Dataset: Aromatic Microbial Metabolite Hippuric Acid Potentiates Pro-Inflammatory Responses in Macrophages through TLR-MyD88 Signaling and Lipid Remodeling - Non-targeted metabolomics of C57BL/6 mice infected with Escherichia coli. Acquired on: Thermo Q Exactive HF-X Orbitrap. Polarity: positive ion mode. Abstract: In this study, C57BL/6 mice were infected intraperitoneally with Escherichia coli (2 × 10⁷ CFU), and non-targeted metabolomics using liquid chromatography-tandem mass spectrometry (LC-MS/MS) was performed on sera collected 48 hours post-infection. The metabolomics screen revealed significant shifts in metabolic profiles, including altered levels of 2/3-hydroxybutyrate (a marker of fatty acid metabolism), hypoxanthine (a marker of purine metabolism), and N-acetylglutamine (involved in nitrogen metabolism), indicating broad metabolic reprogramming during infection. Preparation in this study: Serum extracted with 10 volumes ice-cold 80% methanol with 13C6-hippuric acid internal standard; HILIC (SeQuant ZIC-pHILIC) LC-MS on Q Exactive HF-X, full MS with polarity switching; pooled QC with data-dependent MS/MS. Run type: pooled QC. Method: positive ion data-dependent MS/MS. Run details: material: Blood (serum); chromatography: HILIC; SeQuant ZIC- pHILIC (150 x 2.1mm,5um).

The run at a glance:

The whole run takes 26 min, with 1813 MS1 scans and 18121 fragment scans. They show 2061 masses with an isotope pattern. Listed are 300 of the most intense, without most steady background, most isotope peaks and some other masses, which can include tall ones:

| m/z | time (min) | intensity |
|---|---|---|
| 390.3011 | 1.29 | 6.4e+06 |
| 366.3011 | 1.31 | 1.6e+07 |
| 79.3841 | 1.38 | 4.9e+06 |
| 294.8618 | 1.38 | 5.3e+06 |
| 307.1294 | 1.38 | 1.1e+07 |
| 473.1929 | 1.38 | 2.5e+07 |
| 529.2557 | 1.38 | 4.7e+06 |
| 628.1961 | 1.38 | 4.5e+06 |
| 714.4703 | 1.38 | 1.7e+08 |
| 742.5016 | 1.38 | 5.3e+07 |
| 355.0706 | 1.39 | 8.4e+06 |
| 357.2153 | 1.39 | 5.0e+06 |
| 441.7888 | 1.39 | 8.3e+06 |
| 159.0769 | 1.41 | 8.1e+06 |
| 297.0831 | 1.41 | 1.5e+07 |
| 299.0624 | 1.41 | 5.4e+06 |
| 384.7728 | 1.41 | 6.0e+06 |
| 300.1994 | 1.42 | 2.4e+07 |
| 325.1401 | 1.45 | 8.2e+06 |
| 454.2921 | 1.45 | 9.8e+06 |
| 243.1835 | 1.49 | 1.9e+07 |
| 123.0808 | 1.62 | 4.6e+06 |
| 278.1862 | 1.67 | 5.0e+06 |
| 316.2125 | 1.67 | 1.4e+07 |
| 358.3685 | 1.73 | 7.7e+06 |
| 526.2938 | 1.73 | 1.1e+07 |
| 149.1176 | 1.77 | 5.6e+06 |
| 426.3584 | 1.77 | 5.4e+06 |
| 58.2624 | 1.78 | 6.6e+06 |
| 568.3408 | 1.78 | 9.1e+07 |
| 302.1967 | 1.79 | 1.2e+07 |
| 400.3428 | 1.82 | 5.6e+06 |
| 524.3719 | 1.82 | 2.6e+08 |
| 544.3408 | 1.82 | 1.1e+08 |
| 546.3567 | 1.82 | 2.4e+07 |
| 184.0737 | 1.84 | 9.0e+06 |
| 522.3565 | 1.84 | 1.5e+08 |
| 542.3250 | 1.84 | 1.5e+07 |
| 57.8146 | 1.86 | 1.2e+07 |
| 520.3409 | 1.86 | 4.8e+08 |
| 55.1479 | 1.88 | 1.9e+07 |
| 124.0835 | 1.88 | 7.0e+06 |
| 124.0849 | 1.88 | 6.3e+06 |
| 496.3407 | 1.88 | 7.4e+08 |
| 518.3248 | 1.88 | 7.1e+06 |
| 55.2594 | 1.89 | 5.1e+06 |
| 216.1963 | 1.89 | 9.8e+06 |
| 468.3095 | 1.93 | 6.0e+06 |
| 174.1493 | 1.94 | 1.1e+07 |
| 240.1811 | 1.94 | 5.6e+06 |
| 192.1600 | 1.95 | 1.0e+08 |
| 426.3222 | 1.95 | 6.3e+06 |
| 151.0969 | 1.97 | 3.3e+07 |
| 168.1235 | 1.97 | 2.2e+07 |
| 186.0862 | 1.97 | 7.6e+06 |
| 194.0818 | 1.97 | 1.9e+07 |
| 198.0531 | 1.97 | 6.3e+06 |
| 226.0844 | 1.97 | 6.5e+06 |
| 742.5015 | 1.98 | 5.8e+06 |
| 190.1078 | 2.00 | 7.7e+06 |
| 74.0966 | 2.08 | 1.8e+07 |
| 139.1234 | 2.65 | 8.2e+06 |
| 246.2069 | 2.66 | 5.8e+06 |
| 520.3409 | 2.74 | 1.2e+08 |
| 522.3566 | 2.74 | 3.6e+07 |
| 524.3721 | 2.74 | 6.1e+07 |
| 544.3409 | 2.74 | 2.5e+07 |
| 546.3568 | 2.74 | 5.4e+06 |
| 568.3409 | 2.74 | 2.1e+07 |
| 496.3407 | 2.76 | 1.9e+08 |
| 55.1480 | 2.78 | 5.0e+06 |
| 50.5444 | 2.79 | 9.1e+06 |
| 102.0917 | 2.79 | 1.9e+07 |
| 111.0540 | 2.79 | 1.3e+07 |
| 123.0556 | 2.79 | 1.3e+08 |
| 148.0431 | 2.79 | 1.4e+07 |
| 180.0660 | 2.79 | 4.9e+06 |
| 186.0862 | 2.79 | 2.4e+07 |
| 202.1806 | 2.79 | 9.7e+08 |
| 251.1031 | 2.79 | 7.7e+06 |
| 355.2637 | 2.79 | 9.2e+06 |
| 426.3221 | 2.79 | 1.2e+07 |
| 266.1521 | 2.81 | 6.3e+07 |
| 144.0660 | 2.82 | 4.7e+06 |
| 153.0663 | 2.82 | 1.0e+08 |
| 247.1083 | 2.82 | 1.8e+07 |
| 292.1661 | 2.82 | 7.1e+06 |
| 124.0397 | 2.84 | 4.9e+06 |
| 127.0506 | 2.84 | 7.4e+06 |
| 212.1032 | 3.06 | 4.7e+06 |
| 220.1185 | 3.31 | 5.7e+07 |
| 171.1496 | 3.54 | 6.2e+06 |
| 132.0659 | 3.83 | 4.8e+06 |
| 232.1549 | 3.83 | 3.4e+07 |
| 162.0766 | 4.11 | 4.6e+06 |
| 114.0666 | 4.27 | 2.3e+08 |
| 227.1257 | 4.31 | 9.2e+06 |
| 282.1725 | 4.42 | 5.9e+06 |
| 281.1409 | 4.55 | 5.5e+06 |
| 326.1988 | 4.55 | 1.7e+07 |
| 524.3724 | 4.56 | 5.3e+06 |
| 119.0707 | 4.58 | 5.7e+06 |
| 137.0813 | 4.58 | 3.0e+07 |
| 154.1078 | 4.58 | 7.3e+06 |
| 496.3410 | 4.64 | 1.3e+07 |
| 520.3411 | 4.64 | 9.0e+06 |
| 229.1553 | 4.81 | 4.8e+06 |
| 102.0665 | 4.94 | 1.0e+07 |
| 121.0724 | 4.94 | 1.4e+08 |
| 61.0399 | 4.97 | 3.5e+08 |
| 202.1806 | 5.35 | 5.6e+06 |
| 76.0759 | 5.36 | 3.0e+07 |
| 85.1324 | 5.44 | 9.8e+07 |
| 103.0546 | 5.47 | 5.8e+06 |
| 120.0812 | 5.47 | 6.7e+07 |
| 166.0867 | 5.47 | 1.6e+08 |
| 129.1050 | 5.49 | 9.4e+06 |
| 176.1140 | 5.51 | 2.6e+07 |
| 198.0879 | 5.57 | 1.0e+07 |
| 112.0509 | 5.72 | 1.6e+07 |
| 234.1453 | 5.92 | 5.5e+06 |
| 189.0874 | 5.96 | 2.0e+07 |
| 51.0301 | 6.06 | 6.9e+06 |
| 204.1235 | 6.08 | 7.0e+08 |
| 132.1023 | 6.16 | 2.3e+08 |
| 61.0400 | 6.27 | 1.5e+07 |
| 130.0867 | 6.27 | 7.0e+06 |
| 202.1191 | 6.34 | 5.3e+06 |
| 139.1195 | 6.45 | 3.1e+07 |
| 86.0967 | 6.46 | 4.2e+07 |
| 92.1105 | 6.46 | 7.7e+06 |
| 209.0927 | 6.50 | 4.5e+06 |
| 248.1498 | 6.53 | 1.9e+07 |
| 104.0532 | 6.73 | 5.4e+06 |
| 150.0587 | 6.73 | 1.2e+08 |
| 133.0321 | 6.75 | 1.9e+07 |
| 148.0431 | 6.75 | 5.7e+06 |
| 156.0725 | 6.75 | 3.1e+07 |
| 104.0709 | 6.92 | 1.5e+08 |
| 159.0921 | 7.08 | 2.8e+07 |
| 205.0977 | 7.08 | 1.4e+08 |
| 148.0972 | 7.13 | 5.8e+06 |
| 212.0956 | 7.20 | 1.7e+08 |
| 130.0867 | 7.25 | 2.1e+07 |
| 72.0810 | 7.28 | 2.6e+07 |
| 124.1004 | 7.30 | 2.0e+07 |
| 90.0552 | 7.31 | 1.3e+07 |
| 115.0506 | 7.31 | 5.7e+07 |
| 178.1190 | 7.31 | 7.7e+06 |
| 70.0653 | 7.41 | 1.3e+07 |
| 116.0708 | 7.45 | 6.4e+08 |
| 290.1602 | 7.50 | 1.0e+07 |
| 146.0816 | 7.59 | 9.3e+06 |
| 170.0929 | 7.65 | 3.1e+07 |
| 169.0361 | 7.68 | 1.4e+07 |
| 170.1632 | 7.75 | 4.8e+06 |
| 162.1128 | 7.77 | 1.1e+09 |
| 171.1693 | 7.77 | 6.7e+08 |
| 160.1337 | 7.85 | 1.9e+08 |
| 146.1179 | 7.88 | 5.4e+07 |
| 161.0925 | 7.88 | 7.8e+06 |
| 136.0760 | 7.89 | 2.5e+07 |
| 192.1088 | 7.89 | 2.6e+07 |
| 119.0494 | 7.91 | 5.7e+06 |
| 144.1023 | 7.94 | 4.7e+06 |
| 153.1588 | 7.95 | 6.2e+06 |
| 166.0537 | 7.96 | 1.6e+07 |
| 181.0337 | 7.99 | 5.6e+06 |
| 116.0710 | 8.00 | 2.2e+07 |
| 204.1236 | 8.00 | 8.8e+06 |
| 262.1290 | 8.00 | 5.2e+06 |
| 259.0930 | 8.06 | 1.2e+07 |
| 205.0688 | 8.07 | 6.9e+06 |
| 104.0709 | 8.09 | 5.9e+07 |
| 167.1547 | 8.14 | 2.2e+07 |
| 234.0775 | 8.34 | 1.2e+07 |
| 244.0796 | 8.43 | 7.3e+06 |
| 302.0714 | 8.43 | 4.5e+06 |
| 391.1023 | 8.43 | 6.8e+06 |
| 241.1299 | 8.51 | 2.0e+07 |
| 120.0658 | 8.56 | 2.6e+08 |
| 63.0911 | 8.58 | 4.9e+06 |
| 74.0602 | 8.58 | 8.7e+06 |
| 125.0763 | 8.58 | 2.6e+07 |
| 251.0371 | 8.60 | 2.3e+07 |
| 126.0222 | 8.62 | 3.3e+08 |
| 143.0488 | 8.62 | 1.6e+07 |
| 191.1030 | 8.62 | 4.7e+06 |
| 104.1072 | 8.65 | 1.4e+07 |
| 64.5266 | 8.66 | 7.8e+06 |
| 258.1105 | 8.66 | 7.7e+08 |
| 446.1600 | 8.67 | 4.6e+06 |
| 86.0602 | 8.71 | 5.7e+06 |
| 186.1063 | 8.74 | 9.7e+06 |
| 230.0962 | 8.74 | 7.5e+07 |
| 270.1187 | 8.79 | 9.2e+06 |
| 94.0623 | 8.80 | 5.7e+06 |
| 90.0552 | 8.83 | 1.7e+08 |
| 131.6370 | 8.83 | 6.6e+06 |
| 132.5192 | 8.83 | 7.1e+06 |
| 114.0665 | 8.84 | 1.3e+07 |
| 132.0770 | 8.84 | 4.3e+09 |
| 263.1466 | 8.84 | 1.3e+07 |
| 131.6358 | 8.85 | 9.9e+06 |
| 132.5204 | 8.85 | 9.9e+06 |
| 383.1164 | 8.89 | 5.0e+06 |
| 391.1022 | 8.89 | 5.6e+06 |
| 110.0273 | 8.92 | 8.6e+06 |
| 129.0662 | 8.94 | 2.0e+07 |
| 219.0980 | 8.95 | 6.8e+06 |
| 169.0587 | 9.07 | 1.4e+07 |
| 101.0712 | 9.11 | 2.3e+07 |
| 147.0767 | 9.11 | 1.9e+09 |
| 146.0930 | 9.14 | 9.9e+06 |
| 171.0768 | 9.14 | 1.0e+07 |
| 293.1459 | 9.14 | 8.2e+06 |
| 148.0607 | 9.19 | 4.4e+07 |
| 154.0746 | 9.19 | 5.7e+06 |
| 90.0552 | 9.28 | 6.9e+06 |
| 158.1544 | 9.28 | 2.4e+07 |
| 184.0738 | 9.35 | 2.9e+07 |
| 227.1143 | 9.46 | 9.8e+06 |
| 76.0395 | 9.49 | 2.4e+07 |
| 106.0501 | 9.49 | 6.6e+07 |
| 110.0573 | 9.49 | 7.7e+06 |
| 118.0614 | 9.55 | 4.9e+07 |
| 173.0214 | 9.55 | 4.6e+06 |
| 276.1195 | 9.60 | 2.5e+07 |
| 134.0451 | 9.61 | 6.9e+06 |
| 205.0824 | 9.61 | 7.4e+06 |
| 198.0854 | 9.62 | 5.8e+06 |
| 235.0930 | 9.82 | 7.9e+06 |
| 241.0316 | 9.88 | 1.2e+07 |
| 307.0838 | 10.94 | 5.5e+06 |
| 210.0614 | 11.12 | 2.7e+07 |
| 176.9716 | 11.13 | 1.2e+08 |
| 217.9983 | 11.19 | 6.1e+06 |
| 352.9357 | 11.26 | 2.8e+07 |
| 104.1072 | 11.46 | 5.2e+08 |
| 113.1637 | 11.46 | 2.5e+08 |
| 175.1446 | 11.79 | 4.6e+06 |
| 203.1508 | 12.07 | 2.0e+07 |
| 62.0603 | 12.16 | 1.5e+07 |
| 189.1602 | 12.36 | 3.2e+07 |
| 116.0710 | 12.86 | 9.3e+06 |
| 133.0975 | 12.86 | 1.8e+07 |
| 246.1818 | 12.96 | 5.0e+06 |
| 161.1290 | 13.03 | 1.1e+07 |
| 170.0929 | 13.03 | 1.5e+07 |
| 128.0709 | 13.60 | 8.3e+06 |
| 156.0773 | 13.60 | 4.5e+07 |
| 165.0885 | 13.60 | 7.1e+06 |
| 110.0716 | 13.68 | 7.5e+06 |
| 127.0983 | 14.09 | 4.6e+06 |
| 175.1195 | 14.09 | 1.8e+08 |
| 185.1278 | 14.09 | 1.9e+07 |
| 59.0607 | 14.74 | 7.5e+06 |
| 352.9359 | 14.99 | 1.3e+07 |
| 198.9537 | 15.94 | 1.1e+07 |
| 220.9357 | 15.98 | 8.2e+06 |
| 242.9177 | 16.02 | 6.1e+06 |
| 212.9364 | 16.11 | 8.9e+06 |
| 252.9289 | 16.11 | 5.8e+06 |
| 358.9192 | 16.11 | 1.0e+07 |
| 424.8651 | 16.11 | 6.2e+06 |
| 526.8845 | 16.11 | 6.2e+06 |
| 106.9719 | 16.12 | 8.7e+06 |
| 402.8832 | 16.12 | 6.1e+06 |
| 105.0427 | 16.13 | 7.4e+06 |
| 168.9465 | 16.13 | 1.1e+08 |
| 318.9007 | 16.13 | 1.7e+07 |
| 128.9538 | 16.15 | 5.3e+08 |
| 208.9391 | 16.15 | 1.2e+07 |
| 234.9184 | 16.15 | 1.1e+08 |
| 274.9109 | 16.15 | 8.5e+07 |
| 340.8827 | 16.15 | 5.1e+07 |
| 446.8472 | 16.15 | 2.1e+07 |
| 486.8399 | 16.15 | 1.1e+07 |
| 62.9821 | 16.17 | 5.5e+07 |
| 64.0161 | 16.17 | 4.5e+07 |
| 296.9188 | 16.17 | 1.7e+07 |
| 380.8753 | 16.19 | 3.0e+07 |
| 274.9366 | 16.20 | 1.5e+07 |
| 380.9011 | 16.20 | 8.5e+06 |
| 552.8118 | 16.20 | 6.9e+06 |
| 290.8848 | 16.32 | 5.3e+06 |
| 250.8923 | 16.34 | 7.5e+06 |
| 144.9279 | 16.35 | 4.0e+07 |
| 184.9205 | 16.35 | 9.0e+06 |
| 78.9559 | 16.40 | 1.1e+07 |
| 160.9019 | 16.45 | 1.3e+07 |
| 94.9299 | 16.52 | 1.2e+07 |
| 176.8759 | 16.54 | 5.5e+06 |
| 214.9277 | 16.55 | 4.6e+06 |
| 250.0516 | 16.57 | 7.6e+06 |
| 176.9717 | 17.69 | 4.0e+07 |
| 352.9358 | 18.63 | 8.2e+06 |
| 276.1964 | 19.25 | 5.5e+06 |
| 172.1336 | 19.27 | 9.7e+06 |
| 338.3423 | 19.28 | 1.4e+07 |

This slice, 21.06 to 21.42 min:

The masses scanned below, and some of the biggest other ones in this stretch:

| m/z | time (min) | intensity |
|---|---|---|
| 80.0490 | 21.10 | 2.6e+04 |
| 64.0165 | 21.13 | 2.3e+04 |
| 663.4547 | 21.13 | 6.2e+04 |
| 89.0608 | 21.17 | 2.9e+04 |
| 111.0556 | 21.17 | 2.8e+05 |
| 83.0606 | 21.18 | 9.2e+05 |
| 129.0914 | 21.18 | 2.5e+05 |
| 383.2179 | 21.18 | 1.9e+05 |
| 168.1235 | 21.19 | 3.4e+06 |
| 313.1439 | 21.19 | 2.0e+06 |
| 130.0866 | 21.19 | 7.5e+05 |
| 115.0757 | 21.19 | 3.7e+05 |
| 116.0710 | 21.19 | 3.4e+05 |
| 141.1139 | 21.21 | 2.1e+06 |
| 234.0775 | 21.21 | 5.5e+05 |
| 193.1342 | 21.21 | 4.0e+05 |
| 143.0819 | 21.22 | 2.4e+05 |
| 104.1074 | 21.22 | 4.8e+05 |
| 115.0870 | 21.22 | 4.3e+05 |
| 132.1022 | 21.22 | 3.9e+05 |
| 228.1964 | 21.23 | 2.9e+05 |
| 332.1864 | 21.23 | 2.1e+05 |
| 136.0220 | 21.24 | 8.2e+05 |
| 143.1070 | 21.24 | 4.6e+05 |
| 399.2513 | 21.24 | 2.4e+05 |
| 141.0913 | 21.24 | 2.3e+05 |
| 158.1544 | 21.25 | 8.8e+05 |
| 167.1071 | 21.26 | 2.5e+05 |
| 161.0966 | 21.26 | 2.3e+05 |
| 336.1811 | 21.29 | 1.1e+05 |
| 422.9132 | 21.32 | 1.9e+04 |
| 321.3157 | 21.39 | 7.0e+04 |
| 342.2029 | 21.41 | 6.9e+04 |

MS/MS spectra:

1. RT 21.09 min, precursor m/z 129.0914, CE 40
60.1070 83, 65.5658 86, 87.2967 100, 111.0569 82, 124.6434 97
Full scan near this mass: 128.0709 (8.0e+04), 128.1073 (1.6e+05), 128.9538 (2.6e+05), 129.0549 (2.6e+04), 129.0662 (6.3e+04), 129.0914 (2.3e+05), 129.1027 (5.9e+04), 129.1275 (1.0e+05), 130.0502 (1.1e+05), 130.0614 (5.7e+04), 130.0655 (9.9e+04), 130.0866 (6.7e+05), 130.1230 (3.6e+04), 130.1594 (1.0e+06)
Tentative composition C7H13O2+. This ion alone may not settle the call. The spectrum may be mixed.

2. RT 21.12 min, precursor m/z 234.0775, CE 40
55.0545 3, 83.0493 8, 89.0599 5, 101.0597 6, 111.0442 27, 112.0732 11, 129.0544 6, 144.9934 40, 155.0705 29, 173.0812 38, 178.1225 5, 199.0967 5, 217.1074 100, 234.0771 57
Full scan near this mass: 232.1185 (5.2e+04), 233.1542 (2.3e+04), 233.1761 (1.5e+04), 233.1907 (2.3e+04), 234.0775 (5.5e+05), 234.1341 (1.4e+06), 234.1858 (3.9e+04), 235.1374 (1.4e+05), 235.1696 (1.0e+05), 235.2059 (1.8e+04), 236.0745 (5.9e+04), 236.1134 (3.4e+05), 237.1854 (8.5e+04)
Tentative composition C7H17NNaO4S+. The spectrum may be mixed.

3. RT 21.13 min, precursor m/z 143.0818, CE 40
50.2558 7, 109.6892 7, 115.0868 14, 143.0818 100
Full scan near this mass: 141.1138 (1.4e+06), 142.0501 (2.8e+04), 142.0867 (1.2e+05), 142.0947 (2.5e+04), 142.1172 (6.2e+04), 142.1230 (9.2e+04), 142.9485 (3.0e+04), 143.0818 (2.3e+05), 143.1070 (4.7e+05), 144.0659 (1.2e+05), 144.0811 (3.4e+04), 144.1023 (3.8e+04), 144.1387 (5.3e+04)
Likely formula C6H10N2O2 ([M+H]+, ion C6H11N2O2+). This scan alone may not settle the call. The spectrum may be mixed.
Annotated peaks:
- 115.0868 C5H11N2O+ loss of CO
- 143.0818 precursor

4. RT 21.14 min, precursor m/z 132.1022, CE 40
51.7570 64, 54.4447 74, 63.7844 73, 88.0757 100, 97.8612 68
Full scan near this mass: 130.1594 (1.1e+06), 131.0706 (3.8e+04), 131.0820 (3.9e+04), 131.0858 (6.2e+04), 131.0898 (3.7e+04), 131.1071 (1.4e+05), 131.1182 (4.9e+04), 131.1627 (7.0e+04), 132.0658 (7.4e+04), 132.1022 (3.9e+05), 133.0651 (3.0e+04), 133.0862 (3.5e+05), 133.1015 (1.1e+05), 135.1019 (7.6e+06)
Composition C6H14NO2+; not identified further. This ion alone may not settle the call. Much of the strong signal is not assigned to this ion.

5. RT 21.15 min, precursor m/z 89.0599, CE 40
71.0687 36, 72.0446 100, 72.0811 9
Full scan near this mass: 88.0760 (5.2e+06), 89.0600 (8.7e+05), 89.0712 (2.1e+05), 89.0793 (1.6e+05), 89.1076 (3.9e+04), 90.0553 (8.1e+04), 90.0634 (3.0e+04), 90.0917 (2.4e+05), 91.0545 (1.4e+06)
Composition C4H9O2+; not identified further. Possibly formed in the source.

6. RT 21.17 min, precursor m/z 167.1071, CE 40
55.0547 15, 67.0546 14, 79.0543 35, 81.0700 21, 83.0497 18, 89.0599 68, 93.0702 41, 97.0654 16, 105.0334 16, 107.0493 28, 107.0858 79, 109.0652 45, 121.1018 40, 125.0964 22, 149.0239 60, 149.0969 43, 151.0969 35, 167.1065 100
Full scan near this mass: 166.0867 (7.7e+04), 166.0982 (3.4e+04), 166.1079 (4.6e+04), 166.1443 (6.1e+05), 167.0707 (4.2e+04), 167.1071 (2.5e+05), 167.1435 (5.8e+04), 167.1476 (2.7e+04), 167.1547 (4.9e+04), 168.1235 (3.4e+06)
Likely formula C10H14O2 ([M+H]+, ion C10H15O2+). The spectrum may be mixed.
Annotated peaks:
- 55.0547 C4H7+
- 67.0546 C5H7+
- 79.0543 C6H7+ loss of C4H8O2
- 81.0700 C6H9+ loss of C4H6O2
- 83.0497 C5H7O+ loss of C5H8O
- 93.0702 C7H9+ loss of C3H6O2
- 97.0654 C6H9O+ loss of C4H6O
- 105.0334 C7H5O+
- 107.0493 C7H7O+ loss of C3H8O
- 107.0858 C8H11+ loss of C2H4O2
- 109.0652 C7H9O+ loss of C3H6O
- 121.1018 C9H13+ loss of CH2O2
- 125.0964 C8H13O+ loss of C2H2O
- 149.0969 C10H13O+ loss of H2O
- 167.1065 precursor

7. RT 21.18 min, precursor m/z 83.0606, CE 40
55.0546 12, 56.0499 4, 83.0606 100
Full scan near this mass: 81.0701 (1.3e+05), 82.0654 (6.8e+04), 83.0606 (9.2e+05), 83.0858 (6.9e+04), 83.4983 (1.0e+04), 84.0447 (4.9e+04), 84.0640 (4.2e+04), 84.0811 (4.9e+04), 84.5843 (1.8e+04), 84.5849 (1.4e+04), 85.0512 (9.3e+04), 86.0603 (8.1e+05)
Likely formula C4H6N2 ([M+H]+, ion C4H7N2+).

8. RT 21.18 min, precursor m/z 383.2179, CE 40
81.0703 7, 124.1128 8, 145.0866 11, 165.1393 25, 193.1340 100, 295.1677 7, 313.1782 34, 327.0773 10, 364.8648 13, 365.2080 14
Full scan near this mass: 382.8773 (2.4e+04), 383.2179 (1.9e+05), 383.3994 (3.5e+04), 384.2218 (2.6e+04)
Mass differences fit H2O to 365.2080. Small ions: 165.1393 C10H17N2+, 145.0866 C7H13O3+, 124.1128 C8H14N+, 81.0703 C6H9+. No formula scored well. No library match.

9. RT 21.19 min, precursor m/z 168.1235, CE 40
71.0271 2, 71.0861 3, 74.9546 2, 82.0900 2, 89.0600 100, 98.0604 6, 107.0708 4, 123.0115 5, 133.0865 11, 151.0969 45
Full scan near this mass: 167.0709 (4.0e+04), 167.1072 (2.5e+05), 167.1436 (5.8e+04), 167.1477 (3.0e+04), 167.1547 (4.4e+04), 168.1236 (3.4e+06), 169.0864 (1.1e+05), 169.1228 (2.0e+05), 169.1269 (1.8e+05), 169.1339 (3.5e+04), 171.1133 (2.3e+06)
[M+NH4]+ of C6H14O4; a weak lead is Triethylene glycol, OCCOCCOCCO or something close to it.
Annotated peaks:
- 89.0600 C4H9O2+
- 107.0708 C4H11O3+ loss of C2H7NO
- 133.0865 C6H13O3+ loss of H2O + NH3
- 151.0969 C6H15O4+ loss of NH3
Ranked candidates for C6H14O4 [M+NH4]+:
- Triethylene glycol, OCCOCCOCCO: 49%
- none of these: 51%

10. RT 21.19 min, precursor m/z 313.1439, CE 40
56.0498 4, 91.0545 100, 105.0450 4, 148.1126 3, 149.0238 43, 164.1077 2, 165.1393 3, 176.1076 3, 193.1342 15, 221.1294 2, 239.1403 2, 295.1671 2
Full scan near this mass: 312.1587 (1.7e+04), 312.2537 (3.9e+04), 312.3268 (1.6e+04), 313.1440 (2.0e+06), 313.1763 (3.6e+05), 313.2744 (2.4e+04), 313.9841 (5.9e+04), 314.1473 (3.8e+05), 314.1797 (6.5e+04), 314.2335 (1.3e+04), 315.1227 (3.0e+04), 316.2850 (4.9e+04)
Likely Benzyl butyl phthalate, CCCCOC(=O)c1ccccc1C(=O)OCc1ccccc1 or a close isomer (C19H20O4, [M+H]+). Likely class: Benzene and substituted derivatives.
Annotated peaks:
- 91.0545 C7H7+
- 149.0238 C8H5O3+

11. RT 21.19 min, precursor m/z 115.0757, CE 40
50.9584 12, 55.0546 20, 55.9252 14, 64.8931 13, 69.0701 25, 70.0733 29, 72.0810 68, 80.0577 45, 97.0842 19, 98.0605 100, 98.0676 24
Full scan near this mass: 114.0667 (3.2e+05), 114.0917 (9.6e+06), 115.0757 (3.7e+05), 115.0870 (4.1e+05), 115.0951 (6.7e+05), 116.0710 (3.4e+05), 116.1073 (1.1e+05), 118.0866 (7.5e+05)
Likely formula C6H10O2 ([M+H]+, ion C6H11O2+). The spectrum may be mixed.

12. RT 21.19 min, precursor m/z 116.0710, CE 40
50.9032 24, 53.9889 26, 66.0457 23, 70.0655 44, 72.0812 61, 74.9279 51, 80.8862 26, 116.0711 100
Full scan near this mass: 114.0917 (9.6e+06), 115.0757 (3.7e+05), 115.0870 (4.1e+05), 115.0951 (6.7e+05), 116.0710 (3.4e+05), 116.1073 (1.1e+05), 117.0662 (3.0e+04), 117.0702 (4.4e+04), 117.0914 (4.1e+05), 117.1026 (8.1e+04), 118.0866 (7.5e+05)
Composition C5H10NO2+; not identified further.

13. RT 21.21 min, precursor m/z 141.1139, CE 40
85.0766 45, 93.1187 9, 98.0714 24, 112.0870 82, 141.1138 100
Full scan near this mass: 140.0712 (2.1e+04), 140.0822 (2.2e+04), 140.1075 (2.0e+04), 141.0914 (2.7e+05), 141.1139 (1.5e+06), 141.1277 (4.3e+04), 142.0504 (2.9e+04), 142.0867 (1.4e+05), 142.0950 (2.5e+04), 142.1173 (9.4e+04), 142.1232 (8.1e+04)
Likely Methenamine, C1N2CN3CN1CN(C2)C3 or a close isomer (C6H12N4, [M+H]+).
Annotated peaks:
- 85.0766 C4H9N2+ loss of C2H4N2
- 98.0714 C4H8N3+ loss of C2H5N
- 112.0870 C5H10N3+ loss of CH3N
- 141.1138 precursor
Ranked candidates for C6H12N4 [M+H]+:
- Methenamine, C1N2CN3CN1CN(C2)C3: 40%
- 1,3,5-triazatricyclo[3.3.1.03,7]nonan-7-amine, NC12CN3CN(CN1C3)C2: 3%
- 1,2,3,4,5,6,7,8-octahydropyrazino[2,3-b]pyrazine, C1CNC2=C(N1)NCCN2: 3%
- none of these: 54%

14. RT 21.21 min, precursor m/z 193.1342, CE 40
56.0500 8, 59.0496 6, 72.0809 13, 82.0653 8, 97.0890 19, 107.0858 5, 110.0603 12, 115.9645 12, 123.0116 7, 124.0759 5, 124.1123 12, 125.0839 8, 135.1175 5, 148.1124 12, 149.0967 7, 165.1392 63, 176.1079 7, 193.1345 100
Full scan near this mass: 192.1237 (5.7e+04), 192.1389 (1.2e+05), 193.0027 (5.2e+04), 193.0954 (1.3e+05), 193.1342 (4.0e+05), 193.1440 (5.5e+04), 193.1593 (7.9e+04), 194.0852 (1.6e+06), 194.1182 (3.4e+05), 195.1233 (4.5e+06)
Composition C11H17N2O+; not identified further.
Annotated peaks:
- 56.0500 C3H6N+
- 59.0496 C3H7O+
- 72.0809 C4H10N+
- 82.0653 C5H8N+
- 107.0858 C8H11+ loss of C3H6N2O
- 110.0603 C6H8NO+ loss of C5H9N
- 124.0759 C7H10NO+ loss of C4H7N
- 124.1123 C8H14N+ loss of C3H3NO
- 135.1175 C10H15+ loss of CH2N2O
- 148.1124 C10H14N+ loss of CH3NO
- 149.0967 C10H13O+ loss of CH4N2
- 165.1392 C10H17N2+ loss of CO
- 176.1079 C11H14NO+ loss of NH3
- 193.1345 precursor

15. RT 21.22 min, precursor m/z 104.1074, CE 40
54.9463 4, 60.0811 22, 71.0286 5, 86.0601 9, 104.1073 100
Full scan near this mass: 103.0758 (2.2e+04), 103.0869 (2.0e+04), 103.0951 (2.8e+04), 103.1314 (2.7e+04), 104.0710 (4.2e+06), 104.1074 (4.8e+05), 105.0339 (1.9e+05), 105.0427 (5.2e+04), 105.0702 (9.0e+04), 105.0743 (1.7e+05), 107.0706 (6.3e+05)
Composition C5H14NO+; not identified further.
Annotated peaks:
- 60.0811 C3H10N+ loss of C2H4O
- 104.1073 precursor

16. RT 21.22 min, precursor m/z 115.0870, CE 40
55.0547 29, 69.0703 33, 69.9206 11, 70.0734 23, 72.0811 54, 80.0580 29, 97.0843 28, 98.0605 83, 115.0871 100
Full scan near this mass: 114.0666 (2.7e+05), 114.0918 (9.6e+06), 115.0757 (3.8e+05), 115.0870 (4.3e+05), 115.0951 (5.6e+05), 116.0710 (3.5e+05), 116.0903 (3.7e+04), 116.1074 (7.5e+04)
Mass differences fit NH3 to 98.0605, HNCO to 72.0811. Ranked ion formulas (unconfirmed): C5H11N2O+, score 0.89. The first would be C5H10N2O as [M+H]+. Under C5H11N2O+: peaks explained: 98.0605 C5H8NO+, 72.0811 C4H10N+, 55.0547 C4H7+. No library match. The spectrum may be mixed.

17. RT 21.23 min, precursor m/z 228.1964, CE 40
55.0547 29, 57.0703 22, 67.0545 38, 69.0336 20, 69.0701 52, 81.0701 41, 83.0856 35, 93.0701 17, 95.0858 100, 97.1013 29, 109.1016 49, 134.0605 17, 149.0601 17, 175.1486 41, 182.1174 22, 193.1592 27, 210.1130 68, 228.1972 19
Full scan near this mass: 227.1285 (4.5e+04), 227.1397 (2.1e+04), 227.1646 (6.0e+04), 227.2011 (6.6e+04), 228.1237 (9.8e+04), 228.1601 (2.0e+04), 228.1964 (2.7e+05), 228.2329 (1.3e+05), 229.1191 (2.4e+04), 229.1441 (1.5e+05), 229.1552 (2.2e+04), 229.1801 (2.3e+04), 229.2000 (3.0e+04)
Composition C13H26NO2+; not identified further.
Annotated peaks:
- 55.0547 C4H7+
- 57.0703 C4H9+
- 67.0545 C5H7+
- 69.0336 C4H5O+
- 69.0701 C5H9+
- 81.0701 C6H9+
- 83.0856 C6H11+
- 93.0701 C7H9+
- 95.0858 C7H11+
- 97.1013 C7H13+
- 109.1016 C8H13+
- 175.1486 C13H19+ loss of 2 H2O + NH3
- 193.1592 C13H21O+ loss of H2O + NH3
- 228.1972 precursor

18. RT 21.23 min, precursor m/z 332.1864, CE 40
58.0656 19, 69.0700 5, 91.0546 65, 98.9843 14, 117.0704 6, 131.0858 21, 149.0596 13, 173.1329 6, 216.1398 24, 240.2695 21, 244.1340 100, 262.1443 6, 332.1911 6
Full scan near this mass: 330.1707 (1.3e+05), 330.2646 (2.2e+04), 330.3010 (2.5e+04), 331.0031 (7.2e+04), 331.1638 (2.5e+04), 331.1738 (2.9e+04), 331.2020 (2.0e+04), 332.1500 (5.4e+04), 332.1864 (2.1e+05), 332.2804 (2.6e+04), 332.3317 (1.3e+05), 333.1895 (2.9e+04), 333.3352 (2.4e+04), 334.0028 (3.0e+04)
Composition C19H26NO4+; not identified further.
Annotated peaks:
- 58.0656 C3H8N+
- 69.0700 C5H9+
- 91.0546 C7H7+
- 117.0704 C9H9+
- 131.0858 C10H11+
- 149.0596 C9H9O2+
- 173.1329 C13H17+
- 216.1398 C14H18NO+
- 244.1340 C15H18NO2+ loss of C4H8O2
- 262.1443 C15H20NO3+ loss of C4H6O

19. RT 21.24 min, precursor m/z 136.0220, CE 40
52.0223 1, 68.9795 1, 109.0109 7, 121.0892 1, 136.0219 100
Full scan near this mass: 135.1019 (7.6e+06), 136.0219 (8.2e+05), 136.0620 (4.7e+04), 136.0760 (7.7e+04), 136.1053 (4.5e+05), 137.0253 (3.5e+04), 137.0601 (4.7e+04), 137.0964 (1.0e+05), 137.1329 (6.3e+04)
Composition C7H6NS+; not identified further.
Annotated peaks:
- 68.9795 C3HS+ loss of C4H5N
- 109.0109 C6H5S+ loss of HCN
- 136.0219 precursor

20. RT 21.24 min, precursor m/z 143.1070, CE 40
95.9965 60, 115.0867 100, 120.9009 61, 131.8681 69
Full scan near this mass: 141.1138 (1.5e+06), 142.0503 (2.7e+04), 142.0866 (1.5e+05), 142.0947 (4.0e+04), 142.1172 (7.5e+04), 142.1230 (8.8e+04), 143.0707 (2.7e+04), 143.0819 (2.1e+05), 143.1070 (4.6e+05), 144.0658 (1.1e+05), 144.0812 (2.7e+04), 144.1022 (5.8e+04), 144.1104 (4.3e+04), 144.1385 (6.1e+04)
Composition C8H15O2+; not identified further.

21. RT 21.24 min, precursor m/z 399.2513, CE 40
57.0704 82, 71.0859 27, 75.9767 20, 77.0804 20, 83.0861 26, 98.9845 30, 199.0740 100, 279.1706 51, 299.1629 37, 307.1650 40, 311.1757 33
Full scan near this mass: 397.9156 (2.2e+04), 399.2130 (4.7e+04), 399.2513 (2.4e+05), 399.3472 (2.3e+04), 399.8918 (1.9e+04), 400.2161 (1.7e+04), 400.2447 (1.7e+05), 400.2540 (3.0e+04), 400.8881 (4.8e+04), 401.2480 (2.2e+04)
Tentatively Tri(butoxyethyl)phosphate, CCCCOCCOP(=O)(OCCOCCCC)OCCOCCCC (C18H39O7P, [M+H]+).
Annotated peaks:
- 57.0704 C4H9+
- 71.0859 C5H11+
- 83.0861 C6H11+
- 98.9845 H4O4P+
- 199.0740 C6H16O5P+
- 299.1629 C12H28O6P+
Ranked candidates for C18H39O7P [M+H]+:
- Tri(butoxyethyl)phosphate, CCCCOCCOP(=O)(OCCOCCCC)OCCOCCCC: 66%
- none of these: 34%

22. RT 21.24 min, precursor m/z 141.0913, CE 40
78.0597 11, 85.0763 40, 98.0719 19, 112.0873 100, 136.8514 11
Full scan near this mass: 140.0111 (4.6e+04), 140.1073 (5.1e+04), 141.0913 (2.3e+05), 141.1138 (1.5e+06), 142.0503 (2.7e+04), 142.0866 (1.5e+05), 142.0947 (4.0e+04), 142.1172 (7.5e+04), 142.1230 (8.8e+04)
Likely formula C8H12O2 ([M+H]+, ion C8H13O2+). The spectrum may be mixed.

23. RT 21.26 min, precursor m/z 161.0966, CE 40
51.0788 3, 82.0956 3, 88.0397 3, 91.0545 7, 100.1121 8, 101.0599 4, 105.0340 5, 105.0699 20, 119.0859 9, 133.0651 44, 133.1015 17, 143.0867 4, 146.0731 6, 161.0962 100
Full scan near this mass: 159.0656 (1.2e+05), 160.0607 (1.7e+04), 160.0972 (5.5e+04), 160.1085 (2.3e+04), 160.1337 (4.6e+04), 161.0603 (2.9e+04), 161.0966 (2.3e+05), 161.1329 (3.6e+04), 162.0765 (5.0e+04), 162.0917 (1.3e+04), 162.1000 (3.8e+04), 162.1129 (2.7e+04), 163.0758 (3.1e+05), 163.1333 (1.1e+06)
Composition C11H13O+; not identified further.
Annotated peaks:
- 91.0545 C7H7+ loss of C4H6O
- 105.0340 C7H5O+ loss of C4H8
- 105.0699 C8H9+ loss of C3H4O
- 119.0859 C9H11+ loss of C2H2O
- 133.0651 C9H9O+ loss of C2H4
- 133.1015 C10H13+ loss of CO
- 143.0867 C11H11+ loss of H2O
- 146.0731 C10H10O+•
- 161.0962 precursor

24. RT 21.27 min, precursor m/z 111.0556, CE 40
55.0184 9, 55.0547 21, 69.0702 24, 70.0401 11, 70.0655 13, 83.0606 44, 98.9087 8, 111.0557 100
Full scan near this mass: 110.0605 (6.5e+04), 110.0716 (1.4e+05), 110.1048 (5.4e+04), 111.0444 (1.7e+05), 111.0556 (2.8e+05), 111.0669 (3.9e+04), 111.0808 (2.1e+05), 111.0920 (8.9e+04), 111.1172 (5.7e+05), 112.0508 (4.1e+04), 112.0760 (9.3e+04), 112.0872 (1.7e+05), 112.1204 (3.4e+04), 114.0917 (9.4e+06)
Likely formula C5H6N2O ([M+H]+, ion C5H7N2O+).
Annotated peaks:
- 55.0184 C3H3O+ loss of C2H4N2
- 55.0547 C4H7+ loss of CN2O
- 83.0606 C4H7N2+ loss of CO
- 111.0557 precursor
Ranked candidates for C5H6N2O [M+H]+:
- Imidazole-4-acetaldehyde, O=CCc1c[nH]cn1: 19%
- none of these: 81%

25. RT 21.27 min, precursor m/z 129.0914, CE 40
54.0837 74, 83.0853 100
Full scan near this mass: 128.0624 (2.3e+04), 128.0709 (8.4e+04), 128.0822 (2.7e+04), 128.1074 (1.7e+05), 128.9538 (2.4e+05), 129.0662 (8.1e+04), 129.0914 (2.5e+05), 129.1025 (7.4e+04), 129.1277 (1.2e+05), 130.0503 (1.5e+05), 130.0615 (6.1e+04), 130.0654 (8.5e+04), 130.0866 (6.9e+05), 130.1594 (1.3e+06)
Composition C7H13O2+; not identified further. This ion alone may not settle the call.
Annotated peaks:
- 83.0853 C6H11+ loss of CH2O2

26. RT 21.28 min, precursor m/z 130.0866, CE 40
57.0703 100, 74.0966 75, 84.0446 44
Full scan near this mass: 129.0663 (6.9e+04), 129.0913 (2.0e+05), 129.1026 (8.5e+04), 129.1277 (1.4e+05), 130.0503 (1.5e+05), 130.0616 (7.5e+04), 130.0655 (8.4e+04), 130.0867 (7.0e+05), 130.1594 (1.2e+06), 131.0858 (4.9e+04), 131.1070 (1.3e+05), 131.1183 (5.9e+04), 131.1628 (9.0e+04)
Likely formula C6H11NO2 ([M+H]+, ion C6H12NO2+).
Annotated peaks:
- 57.0703 C4H9+ loss of C2H3NO2
- 74.0966 C4H12N+ loss of C2O2
- 84.0446 C4H6NO+ loss of C2H6O
Ranked candidates for C6H11NO2 [M+H]+:
- Pipecolic acid, O=C(O)C1CCCCN1: 38%
- N-(2-methylpropyl)-2-oxoacetamide, CC(C)CNC(=O)C=O: 4%
- none of these: 58%

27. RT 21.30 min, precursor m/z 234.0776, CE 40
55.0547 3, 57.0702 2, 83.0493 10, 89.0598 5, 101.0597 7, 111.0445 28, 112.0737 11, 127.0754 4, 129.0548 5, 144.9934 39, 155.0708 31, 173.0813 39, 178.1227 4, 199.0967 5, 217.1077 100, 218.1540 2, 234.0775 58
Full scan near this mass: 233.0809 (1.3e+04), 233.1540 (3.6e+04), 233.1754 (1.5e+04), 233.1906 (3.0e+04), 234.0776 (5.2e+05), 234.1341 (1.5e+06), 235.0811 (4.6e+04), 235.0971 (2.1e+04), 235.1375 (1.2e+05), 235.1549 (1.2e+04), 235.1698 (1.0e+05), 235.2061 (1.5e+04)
Tentative composition C7H17NNaO4S+. The spectrum may be mixed.

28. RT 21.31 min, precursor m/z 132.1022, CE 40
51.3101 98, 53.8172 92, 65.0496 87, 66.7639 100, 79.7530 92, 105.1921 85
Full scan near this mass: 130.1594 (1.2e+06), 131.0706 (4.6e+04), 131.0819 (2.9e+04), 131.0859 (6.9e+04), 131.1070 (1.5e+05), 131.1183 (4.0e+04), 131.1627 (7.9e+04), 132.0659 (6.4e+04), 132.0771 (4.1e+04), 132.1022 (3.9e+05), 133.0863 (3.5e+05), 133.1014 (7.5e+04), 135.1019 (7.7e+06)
Tentative composition C6H14NO2+. This ion alone may not settle the call. Much of the strong signal is not assigned to this ion.

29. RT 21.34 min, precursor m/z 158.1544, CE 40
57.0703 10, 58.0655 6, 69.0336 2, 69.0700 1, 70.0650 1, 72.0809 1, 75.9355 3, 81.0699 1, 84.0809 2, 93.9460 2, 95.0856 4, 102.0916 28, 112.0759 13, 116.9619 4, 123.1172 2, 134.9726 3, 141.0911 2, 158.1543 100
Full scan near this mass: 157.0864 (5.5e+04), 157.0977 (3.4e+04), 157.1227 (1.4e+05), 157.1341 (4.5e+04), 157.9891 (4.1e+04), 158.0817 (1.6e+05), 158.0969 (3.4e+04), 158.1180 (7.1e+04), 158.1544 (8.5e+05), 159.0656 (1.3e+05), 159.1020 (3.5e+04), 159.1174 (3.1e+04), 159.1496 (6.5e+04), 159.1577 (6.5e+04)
Composition C9H20NO+; not identified further.
Annotated peaks:
- 57.0703 C4H9+
- 58.0655 C3H8N+
- 69.0336 C4H5O+
- 69.0700 C5H9+ loss of C4H11NO
- 84.0809 C5H10N+ loss of C4H10O
- 95.0856 C7H11+
- 102.0916 C5H12NO+ loss of C4H8
- 123.1172 C9H15+ loss of H2O + NH3
- 158.1543 precursor

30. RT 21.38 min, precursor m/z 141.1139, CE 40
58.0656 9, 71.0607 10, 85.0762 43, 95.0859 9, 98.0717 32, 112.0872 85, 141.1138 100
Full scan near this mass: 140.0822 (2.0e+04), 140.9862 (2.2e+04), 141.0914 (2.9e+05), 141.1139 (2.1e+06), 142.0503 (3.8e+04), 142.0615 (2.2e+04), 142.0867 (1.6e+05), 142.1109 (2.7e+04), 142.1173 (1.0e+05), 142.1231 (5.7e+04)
[M+H]+ of Methenamine (C6H12N4); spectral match. C1N2CN3CN1CN(C2)C3.
Annotated peaks:
- 58.0656 C3H8N+ loss of C3H5N3
- 71.0607 C3H7N2+ loss of C3H6N2
- 85.0762 C4H9N2+ loss of C2H4N2
- 98.0717 C4H8N3+ loss of C2H5N
- 112.0872 C5H10N3+ loss of CH3N
- 141.1138 precursor

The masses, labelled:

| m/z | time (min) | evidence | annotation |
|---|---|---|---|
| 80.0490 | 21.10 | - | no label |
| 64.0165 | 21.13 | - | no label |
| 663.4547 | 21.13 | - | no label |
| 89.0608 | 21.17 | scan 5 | probably C4H9O2+ |
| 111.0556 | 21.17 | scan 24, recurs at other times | probably C5H6N2O [M+H]+ (perhaps background, or a peak's tail) |
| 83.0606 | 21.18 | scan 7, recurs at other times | probably C4H6N2 [M+H]+ (perhaps background, or a peak's tail) |
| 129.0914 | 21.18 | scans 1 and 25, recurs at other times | tentatively C7H13O2+ (the spectrum may be mixed) (perhaps background, or a peak's tail) |
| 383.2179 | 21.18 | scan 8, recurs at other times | no label (perhaps background, or a peak's tail) |
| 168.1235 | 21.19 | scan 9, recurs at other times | tentatively Triethylene glycol or an isomer, C6H14O4 [M+NH4]+, usually a lab contaminant (perhaps background, or a peak's tail) |
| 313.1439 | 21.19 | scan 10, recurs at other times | likely Benzyl butyl phthalate or an isomer, C19H20O4 [M+H]+, usually a lab contaminant (perhaps background, or a peak's tail) |
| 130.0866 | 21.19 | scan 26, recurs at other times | probably C6H11NO2 [M+H]+ (perhaps background, or a peak's tail) |
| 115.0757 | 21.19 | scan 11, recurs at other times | probably C6H10O2 [M+H]+ (the spectrum may be mixed) (perhaps background, or a peak's tail) |
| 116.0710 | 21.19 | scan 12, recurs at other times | probably C5H10NO2+ (perhaps background, or a peak's tail) |
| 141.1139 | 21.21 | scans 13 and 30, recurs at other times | likely Methenamine or an isomer, C6H12N4 [M+H]+, usually a lab contaminant (perhaps background, or a peak's tail) |
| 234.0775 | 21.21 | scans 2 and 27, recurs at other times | tentatively C7H17NNaO4S+ (the spectrum may be mixed) (perhaps background, or a peak's tail) |
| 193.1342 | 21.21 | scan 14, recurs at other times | C11H17N2O+ (perhaps background, or a peak's tail) |
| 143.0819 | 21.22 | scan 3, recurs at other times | probably C6H10N2O2 [M+H]+ (the spectrum may be mixed) (perhaps background, or a peak's tail) |
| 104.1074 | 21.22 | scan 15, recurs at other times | C5H14NO+ (perhaps background, or a peak's tail) |
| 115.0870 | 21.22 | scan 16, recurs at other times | no label (perhaps background, or a peak's tail) |
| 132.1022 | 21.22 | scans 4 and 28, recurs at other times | probably C6H14NO2+ (the spectrum may be mixed) (perhaps background, or a peak's tail) |
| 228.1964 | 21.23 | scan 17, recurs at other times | C13H26NO2+ (perhaps background, or a peak's tail) |
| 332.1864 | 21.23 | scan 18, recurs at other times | C19H26NO4+ (perhaps background, or a peak's tail) |
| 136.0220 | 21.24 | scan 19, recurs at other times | C7H6NS+ (perhaps background, or a peak's tail) |
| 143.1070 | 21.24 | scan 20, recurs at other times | probably C8H15O2+ (perhaps background, or a peak's tail) |
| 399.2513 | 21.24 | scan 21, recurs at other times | tentatively Tri(butoxyethyl)phosphate, C18H39O7P [M+H]+, usually a lab contaminant (perhaps background, or a peak's tail) |
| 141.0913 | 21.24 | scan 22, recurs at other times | probably C8H12O2 [M+H]+ (the spectrum may be mixed) (perhaps background, or a peak's tail) |
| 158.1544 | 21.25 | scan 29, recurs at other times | C9H20NO+ (perhaps background, or a peak's tail) |
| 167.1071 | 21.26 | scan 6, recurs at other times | probably C10H14O2 [M+H]+ (the spectrum may be mixed) (perhaps background, or a peak's tail) |
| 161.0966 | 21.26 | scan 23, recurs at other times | C11H13O+ (perhaps background, or a peak's tail) |
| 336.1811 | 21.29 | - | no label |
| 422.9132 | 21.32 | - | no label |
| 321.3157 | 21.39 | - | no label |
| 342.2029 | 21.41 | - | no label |